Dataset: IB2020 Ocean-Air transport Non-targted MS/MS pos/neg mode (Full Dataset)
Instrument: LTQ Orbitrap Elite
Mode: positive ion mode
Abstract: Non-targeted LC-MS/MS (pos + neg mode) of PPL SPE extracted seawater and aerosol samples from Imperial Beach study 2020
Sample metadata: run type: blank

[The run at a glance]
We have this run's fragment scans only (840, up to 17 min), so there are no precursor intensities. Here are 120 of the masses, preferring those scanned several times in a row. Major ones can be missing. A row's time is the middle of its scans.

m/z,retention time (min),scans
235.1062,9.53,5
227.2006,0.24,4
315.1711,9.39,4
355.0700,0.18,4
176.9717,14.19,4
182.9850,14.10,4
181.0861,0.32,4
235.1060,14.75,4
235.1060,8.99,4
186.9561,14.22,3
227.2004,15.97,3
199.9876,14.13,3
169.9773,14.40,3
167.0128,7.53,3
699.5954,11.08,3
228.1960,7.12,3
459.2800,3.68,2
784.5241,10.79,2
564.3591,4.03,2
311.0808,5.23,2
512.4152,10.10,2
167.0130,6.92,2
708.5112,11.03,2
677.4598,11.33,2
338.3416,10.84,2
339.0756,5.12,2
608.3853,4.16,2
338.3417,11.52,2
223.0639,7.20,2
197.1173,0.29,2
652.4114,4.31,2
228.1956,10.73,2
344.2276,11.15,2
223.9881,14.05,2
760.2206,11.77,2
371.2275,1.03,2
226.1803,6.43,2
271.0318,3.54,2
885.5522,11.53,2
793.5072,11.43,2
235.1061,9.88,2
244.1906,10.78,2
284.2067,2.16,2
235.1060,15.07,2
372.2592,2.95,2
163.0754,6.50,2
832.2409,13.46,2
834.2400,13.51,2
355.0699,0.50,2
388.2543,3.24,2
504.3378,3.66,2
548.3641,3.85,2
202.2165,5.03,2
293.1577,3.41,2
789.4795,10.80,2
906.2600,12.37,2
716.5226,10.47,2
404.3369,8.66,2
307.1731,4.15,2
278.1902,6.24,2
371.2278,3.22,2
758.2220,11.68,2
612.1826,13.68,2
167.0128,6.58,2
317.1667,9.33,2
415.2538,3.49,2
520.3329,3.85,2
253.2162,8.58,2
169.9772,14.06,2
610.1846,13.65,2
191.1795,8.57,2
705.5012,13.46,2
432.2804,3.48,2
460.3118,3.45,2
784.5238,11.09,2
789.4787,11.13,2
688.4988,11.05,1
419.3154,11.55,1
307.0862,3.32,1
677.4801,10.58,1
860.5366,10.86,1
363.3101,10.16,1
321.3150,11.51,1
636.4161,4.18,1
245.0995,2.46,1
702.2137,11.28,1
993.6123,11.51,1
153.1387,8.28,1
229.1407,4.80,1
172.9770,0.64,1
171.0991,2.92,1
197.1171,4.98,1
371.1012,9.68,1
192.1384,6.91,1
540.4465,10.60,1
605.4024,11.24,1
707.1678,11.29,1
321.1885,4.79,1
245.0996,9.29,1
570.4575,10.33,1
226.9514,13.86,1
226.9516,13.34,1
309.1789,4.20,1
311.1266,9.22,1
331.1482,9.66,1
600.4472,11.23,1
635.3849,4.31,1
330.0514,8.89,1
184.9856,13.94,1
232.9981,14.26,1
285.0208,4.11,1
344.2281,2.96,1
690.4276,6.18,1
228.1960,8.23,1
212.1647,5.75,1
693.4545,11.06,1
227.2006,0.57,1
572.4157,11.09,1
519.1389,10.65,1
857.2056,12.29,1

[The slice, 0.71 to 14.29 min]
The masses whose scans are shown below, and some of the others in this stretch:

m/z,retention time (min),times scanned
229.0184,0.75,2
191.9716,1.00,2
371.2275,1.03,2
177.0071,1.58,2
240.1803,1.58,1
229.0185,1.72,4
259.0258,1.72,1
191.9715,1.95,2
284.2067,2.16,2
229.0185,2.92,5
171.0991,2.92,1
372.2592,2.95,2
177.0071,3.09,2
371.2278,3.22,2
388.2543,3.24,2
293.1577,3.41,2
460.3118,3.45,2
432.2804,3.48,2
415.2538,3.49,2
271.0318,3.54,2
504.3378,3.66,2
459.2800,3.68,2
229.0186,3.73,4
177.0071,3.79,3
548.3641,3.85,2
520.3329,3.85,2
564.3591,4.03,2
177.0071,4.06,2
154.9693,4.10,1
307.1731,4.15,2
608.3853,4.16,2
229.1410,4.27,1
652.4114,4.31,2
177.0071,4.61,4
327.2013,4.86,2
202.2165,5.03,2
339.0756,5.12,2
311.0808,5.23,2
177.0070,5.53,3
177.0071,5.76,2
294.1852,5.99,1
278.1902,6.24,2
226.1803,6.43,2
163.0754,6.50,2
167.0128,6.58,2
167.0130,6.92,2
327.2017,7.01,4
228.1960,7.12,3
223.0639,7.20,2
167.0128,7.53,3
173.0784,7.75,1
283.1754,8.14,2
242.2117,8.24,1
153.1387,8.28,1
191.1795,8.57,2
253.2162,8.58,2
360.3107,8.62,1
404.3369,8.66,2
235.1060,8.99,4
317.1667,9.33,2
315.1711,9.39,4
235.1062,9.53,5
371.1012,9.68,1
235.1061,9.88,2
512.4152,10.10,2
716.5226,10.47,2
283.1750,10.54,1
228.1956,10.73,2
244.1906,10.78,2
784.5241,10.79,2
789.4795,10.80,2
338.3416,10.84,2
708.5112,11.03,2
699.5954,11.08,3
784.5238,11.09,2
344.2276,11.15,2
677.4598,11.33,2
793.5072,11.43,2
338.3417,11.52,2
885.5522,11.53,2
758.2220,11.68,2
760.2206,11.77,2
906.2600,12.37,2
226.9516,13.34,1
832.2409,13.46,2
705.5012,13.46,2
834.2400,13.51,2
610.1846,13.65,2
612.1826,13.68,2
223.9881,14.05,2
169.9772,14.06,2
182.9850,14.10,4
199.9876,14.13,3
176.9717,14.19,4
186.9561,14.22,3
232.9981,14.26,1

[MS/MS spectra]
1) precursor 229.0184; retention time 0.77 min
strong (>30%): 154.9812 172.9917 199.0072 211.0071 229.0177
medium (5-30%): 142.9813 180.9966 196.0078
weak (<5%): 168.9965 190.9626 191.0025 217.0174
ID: Precursor loses H2O to 211.0071, CH2O to 199.0072.

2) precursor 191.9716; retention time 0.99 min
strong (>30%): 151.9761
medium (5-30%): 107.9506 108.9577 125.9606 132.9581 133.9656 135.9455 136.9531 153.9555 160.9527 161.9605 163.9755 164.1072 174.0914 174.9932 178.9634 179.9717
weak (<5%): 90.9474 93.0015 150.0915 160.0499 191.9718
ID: Reads as inorganic or metal-containing ion.

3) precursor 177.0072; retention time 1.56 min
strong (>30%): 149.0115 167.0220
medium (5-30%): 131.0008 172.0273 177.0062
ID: Reads as metal adduct ion.

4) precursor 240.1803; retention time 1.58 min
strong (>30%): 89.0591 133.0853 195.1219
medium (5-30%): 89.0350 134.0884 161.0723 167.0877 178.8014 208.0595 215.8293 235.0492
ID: Ion C10H26NO5+, likely [M+NH4]+ of C10H22O5; structure open. Class: Organooxygen compounds. This scan alone may not settle the call.
Peak assignments:
  195.1219 C8H19O5+ (C2H7N lost)
  89.0591 C4H9O2+
Structure candidates for C10H22O5 [M+NH4]+, most likely first:
  3,6,9,12-Tetraoxatetradecan-1-ol, CCOCCOCCOCCOCCO: 39%
  other: 61%

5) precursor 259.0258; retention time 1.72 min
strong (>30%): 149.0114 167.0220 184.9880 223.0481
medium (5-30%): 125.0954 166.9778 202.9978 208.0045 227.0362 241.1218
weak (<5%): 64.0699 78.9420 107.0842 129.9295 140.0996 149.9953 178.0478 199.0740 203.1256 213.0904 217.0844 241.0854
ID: Reads as metal adduct ion.

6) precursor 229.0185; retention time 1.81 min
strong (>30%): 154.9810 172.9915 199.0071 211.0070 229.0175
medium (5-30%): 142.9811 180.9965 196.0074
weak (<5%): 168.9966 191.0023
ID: Precursor loses H2O to 211.0070, CH2O to 199.0071.

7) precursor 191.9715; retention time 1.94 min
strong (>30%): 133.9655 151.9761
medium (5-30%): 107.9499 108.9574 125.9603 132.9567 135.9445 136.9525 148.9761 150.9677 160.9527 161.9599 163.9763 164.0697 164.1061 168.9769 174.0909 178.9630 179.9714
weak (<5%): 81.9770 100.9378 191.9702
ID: Reads as inorganic or metal-containing ion.

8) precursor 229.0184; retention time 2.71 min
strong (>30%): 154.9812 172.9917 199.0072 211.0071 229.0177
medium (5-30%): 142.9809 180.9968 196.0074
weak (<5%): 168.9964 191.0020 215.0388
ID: Tentative formulas, best first: C11H11Cl2O+, score 0.51. Top candidate: [M+H]+ of C11H10Cl2O. Assuming C11H11Cl2O+: peaks explained: 211.0071 C11H9Cl2+, 199.0072 C10H9Cl2+, 191.0020 C8H9Cl2O+, 172.9917 C8H7Cl2+. Precursor loses H2O to 211.0071, CH2O to 199.0072.

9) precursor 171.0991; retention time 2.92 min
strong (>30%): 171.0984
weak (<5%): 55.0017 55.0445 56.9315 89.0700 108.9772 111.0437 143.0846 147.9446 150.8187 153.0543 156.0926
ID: By mass alone: 111.0437 C6H7O2+.

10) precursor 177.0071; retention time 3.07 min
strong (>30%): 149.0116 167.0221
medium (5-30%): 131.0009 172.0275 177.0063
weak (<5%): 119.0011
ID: Reads as metal adduct ion.

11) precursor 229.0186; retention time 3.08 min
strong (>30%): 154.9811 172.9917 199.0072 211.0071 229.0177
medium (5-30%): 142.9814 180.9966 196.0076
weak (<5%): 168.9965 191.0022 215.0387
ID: Precursor loses H2O to 211.0071, CH2O to 199.0072.

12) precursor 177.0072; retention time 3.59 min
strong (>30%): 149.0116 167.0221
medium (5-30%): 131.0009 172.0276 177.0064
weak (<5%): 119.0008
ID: Reads as metal adduct ion.

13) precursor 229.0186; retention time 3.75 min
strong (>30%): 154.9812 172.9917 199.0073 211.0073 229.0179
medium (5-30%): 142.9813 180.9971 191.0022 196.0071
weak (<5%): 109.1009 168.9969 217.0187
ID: Tentative formulas, best first: C11H11Cl2O+, score 0.38. Precursor loses H2O to 211.0073, CH2O to 199.0073.

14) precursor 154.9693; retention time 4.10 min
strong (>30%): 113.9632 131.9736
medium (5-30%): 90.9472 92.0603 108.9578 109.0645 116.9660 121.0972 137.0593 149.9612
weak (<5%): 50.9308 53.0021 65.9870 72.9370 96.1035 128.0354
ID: Reads as inorganic or metal-containing ion.

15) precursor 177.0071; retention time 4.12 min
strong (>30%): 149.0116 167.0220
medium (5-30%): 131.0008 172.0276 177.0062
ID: Reads as metal adduct ion.

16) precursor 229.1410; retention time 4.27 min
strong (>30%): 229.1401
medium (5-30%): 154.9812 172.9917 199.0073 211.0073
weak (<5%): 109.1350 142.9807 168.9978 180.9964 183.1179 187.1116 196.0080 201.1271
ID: The ion is C10H22NaO4+. This ion alone may not settle the call.

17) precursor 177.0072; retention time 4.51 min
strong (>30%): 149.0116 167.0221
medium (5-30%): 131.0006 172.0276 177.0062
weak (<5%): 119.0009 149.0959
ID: Reads as metal adduct ion.

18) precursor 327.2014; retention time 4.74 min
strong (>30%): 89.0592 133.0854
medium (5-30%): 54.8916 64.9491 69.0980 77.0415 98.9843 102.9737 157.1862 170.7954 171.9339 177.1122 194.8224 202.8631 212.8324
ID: Best structure, with high confidence: heptaethylene glycol, OCCOCCOCCOCCOCCOCCOCCO (C14H30O8, [M+H]+). Class: Organooxygen compounds. This scan alone may not settle the call.
Peak assignments:
  177.1122 C8H17O4+ (piece *CCOCCOCCOCCO)
  133.0854 C6H13O3+ (piece *CCOCCOCCO)
  89.0592 C4H9O2+ (piece *CCOCCO)
Structure candidates for C14H30O8 [M+H]+, most likely first:
  heptaethylene glycol, OCCOCCOCCOCCOCCOCCOCCO: 92%
  other: 8%

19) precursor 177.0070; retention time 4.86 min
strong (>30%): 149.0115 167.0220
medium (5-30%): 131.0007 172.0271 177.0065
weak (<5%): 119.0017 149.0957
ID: Reads as metal adduct ion.

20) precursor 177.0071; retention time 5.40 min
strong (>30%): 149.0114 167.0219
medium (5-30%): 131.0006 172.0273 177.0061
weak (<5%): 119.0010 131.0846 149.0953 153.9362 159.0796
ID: Reads as metal adduct ion.

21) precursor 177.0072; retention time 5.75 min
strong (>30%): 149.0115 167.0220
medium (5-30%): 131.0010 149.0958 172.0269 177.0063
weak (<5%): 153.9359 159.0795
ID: Reads as metal adduct ion.

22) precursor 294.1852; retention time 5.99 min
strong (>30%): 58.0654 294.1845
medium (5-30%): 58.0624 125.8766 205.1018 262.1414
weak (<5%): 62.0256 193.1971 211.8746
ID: Best ion formula, uncertain: C20H24NO+. This scan alone may not settle the call.
Peak assignments:
  294.1845 C20H24NO+ precursor
  58.0654 C3H8N+

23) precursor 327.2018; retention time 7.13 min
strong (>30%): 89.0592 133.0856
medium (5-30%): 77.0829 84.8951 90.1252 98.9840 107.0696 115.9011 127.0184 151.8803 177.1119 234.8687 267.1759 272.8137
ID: Best structure, with high confidence: heptaethylene glycol, OCCOCCOCCOCCOCCOCCOCCO (C14H30O8, [M+H]+). Class: Organooxygen compounds. This scan alone may not settle the call.
Peak assignments:
  177.1119 C8H17O4+ (piece *CCOCCOCCOCCO)
  133.0856 C6H13O3+ (piece *CCOCCOCCO)
  107.0696 C4H11O3+ (piece *OCCOCCO)
  89.0592 C4H9O2+ (piece *CCOCCO)
Structure candidates for C14H30O8 [M+H]+, most likely first:
  heptaethylene glycol, OCCOCCOCCOCCOCCOCCOCCO: 92%
  other: 8%

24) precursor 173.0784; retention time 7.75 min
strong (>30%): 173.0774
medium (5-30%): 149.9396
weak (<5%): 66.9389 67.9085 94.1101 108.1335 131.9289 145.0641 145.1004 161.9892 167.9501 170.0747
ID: Best ion formula, uncertain: C6H14NaO4+.

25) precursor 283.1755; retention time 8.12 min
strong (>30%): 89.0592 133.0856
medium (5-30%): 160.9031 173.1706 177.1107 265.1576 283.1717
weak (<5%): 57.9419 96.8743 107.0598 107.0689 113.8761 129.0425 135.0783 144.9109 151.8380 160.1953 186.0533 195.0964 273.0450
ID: Likely Hexaethylene glycol, OCCOCCOCCOCCOCCOCCO (C12H26O7, [M+H]+). This scan alone may not settle the call.
Peak assignments:
  283.1717 C12H27O7+ precursor
  177.1107 C8H17O4+ (piece *CCOCCOCCOCCO)
  133.0856 C6H13O3+ (piece *CCOCCOCCO)
  107.0689 C4H11O3+ (piece *OCCOCCO)
  89.0592 C4H9O2+ (piece *CCOCCO)
Structure candidates for C12H26O7 [M+H]+, most likely first:
  Hexaethylene glycol, OCCOCCOCCOCCOCCOCCO: 89%
  other: 11%

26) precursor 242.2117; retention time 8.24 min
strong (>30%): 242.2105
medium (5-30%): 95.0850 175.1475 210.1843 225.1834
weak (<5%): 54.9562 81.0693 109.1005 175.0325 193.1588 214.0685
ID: Tentatively methyl (Z)-13-aminotridec-8-enoate, COC(=O)CCCCCCC=CCCCCN or a related isomer (C14H27NO2, [M+H]+).
Peak assignments:
  242.2105 C14H28NO2+ precursor
  225.1834 C14H25O2+ (NH3 lost)
  210.1843 C13H24NO+ (CH4O lost)
  193.1588 C13H21O+
  175.1475 C13H19+
  109.1005 C8H13+
  95.0850 C7H11+
  81.0693 C6H9+

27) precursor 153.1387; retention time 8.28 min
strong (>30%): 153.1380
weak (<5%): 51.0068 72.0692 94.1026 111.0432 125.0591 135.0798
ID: Best ion formula, uncertain: C9H17N2+.

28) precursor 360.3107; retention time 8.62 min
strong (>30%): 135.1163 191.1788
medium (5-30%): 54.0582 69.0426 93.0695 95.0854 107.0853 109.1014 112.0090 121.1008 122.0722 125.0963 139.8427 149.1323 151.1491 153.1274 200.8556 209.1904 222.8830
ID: Best ion formula, uncertain: C20H42NO4+.
Peak assignments:
  191.1788 C14H23+
  153.1274 C10H17O+
  149.1323 C11H17+
  135.1163 C10H15+
  125.0963 C8H13O+
  121.1008 C9H13+
  109.1014 C8H13+
  107.0853 C8H11+
  95.0854 C7H11+
  93.0695 C7H9+
Structure candidates for C20H38O4 [M+NH4]+, most likely first:
  3-hexanoyloxytetradecanoic acid, CCCCCCCCCCCC(CC(=O)O)OC(=O)CCCCC: 6%
  8-hexanoyloxytetradecanoic acid, CCCCCCC(CCCCCCC(=O)O)OC(=O)CCCCC: 4%
  other: 90%

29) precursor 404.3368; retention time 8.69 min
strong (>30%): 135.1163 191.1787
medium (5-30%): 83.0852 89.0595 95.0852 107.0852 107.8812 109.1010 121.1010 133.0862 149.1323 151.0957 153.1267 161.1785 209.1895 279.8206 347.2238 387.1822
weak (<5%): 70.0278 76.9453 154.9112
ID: Tentative formulas, best first: C22H46NO5+, score 0.80. Top candidate: [M+NH4]+ of C22H42O5. Assuming C22H46NO5+: fragments: 209.1895 C14H25O+, 191.1787 C14H23+, 153.1267 C10H17O+, 151.0957 C6H15O4+, 149.1323 C11H17+, 135.1163 C10H15+, 121.1010 C9H13+, 109.1010 C8H13+, 107.0852 C8H11+, 95.0852 C7H11+, 83.0852 C6H11+.

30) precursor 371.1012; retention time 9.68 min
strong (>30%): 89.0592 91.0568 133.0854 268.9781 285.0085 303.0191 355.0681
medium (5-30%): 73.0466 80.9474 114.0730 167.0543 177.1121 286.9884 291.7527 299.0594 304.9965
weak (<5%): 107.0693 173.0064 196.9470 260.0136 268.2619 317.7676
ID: By mass alone: 133.0854 C6H13O3+, 89.0592 C4H9O2+.

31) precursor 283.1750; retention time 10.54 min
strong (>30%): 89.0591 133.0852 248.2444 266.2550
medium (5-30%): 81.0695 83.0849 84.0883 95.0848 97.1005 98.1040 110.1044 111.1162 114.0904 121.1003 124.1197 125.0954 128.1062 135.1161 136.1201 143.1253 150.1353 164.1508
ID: The ion is C12H27O7+. This scan alone may not settle the call.

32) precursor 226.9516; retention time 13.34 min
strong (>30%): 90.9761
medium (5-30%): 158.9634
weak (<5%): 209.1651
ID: Reads as salt cluster ion.

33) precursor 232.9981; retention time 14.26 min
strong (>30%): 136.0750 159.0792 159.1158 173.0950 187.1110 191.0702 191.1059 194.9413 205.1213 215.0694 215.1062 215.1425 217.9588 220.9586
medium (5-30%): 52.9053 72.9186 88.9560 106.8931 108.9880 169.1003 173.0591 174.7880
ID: Unknown.

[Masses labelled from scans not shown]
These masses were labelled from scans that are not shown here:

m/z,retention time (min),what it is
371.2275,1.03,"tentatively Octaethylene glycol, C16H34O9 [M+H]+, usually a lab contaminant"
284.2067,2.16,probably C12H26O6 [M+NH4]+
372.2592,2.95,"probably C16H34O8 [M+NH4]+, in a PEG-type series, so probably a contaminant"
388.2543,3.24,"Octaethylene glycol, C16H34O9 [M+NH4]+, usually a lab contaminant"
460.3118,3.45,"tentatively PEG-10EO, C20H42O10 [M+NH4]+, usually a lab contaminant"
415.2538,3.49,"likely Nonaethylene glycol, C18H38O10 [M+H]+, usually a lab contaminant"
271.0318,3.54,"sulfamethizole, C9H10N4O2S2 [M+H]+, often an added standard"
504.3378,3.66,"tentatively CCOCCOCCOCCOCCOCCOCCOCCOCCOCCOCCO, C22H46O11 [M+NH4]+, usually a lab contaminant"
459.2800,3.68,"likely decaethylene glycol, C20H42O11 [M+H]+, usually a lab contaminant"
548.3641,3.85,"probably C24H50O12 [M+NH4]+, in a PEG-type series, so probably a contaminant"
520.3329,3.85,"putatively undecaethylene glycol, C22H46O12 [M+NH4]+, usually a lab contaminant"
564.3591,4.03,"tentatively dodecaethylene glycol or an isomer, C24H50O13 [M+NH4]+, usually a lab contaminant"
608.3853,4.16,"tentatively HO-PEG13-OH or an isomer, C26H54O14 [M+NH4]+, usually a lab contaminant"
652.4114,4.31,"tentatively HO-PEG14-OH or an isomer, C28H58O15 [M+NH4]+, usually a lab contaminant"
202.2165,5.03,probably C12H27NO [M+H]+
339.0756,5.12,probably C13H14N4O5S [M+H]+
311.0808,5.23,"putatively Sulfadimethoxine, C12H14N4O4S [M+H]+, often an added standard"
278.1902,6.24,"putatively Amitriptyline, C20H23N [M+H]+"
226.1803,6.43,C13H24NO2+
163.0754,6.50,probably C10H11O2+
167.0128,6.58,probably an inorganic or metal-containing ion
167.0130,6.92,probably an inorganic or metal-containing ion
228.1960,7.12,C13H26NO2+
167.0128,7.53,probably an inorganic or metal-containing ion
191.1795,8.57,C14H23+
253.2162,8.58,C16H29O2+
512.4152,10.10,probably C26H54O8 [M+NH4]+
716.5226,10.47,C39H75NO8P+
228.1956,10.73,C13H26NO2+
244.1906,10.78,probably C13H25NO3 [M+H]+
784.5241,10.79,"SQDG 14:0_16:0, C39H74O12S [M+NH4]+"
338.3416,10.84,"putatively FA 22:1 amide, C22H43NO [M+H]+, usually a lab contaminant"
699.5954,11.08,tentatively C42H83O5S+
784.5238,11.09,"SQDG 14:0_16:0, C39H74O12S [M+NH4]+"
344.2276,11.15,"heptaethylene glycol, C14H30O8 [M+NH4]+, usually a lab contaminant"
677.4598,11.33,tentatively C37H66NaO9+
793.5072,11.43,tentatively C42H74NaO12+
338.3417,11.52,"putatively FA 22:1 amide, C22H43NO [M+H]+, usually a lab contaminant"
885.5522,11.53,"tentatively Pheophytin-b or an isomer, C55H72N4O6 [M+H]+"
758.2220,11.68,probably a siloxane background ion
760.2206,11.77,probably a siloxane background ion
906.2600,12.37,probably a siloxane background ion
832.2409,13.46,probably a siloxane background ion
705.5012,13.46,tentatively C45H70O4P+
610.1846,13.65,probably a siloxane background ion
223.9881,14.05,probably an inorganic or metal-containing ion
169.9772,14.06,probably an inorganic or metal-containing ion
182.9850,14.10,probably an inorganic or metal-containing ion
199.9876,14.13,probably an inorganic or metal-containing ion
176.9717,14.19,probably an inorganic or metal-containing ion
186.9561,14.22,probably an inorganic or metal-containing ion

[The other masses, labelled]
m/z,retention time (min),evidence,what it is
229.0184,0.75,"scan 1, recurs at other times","unassigned (perhaps background, or a peak's tail)"
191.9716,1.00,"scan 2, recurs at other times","probably an inorganic or metal-containing ion (perhaps background, or a peak's tail)"
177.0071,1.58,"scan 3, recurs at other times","probably a metal adduct ion (perhaps background, or a peak's tail)"
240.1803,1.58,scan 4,probably C10H22O5 [M+NH4]+
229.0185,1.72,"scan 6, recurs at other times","unassigned (perhaps background, or a peak's tail)"
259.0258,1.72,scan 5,probably a metal adduct ion
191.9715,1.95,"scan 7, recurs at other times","probably an inorganic or metal-containing ion (perhaps background, or a peak's tail)"
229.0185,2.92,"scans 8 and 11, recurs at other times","unassigned (perhaps background, or a peak's tail)"
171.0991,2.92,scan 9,unassigned
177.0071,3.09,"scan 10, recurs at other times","probably a metal adduct ion (perhaps background, or a peak's tail)"
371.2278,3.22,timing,"probably [M+H]+ of the molecule that gives 388.2543 (Octaethylene glycol), usually a lab contaminant"
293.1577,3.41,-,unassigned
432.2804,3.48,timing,"probably [M+NH4]+ of the molecule that gives 415.2538 (likely Nonaethylene glycol), usually a lab contaminant"
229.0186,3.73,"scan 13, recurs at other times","unassigned (perhaps background, or a peak's tail)"
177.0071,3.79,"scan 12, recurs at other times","probably a metal adduct ion (perhaps background, or a peak's tail)"
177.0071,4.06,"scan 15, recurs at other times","probably a metal adduct ion (perhaps background, or a peak's tail)"
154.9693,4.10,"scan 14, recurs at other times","probably an inorganic or metal-containing ion (perhaps background, or a peak's tail)"
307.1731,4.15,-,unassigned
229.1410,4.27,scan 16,probably C10H22NaO4+
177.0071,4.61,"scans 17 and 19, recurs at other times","probably a metal adduct ion (perhaps background, or a peak's tail)"
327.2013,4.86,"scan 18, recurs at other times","likely heptaethylene glycol, C14H30O8 [M+H]+, usually a lab contaminant (perhaps background, or a peak's tail)"
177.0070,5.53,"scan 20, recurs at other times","probably a metal adduct ion (perhaps background, or a peak's tail)"
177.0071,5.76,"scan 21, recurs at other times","probably a metal adduct ion (perhaps background, or a peak's tail)"
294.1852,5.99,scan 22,tentatively C20H24NO+
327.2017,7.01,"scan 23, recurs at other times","likely heptaethylene glycol, C14H30O8 [M+H]+, usually a lab contaminant (perhaps background, or a peak's tail)"
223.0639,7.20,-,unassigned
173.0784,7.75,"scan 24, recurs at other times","tentatively C6H14NaO4+ (perhaps background, or a peak's tail)"
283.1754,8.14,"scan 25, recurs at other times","likely Hexaethylene glycol, C12H26O7 [M+H]+, usually a lab contaminant (perhaps background, or a peak's tail)"
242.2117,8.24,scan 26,"tentatively methyl (Z)-13-aminotridec-8-enoate or an isomer, C14H27NO2 [M+H]+"
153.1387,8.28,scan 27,tentatively C9H17N2+
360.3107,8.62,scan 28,tentatively C20H42NO4+
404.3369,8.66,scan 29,unassigned
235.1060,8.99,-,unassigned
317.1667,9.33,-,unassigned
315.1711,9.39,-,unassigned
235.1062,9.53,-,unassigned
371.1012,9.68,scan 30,unassigned
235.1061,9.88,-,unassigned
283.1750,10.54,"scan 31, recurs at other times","probably C12H27O7+ (perhaps background, or a peak's tail)"
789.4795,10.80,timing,probably [M+Na]+ of the molecule that gives 784.5241 (SQDG 14:0_16:0)
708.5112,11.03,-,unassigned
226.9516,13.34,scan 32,probably a salt cluster ion
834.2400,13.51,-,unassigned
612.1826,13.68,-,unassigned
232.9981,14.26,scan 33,unassigned

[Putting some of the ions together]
- At 3.24 min, 2 masses probably come from one molecule, Octaethylene glycol (C16H34O9), usually a lab contaminant: 388.2543 [M+NH4]+ and 371.2278 [M+H]+.
- At 3.49 min, 2 masses probably come from one molecule, likely Nonaethylene glycol (C18H38O10), usually a lab contaminant: 415.2538 [M+H]+ and 432.2804 [M+NH4]+.
- At 10.79 min, 2 masses probably come from one molecule, SQDG 14:0_16:0 (C39H74O12S): 784.5241 [M+NH4]+ and 789.4795 [M+Na]+.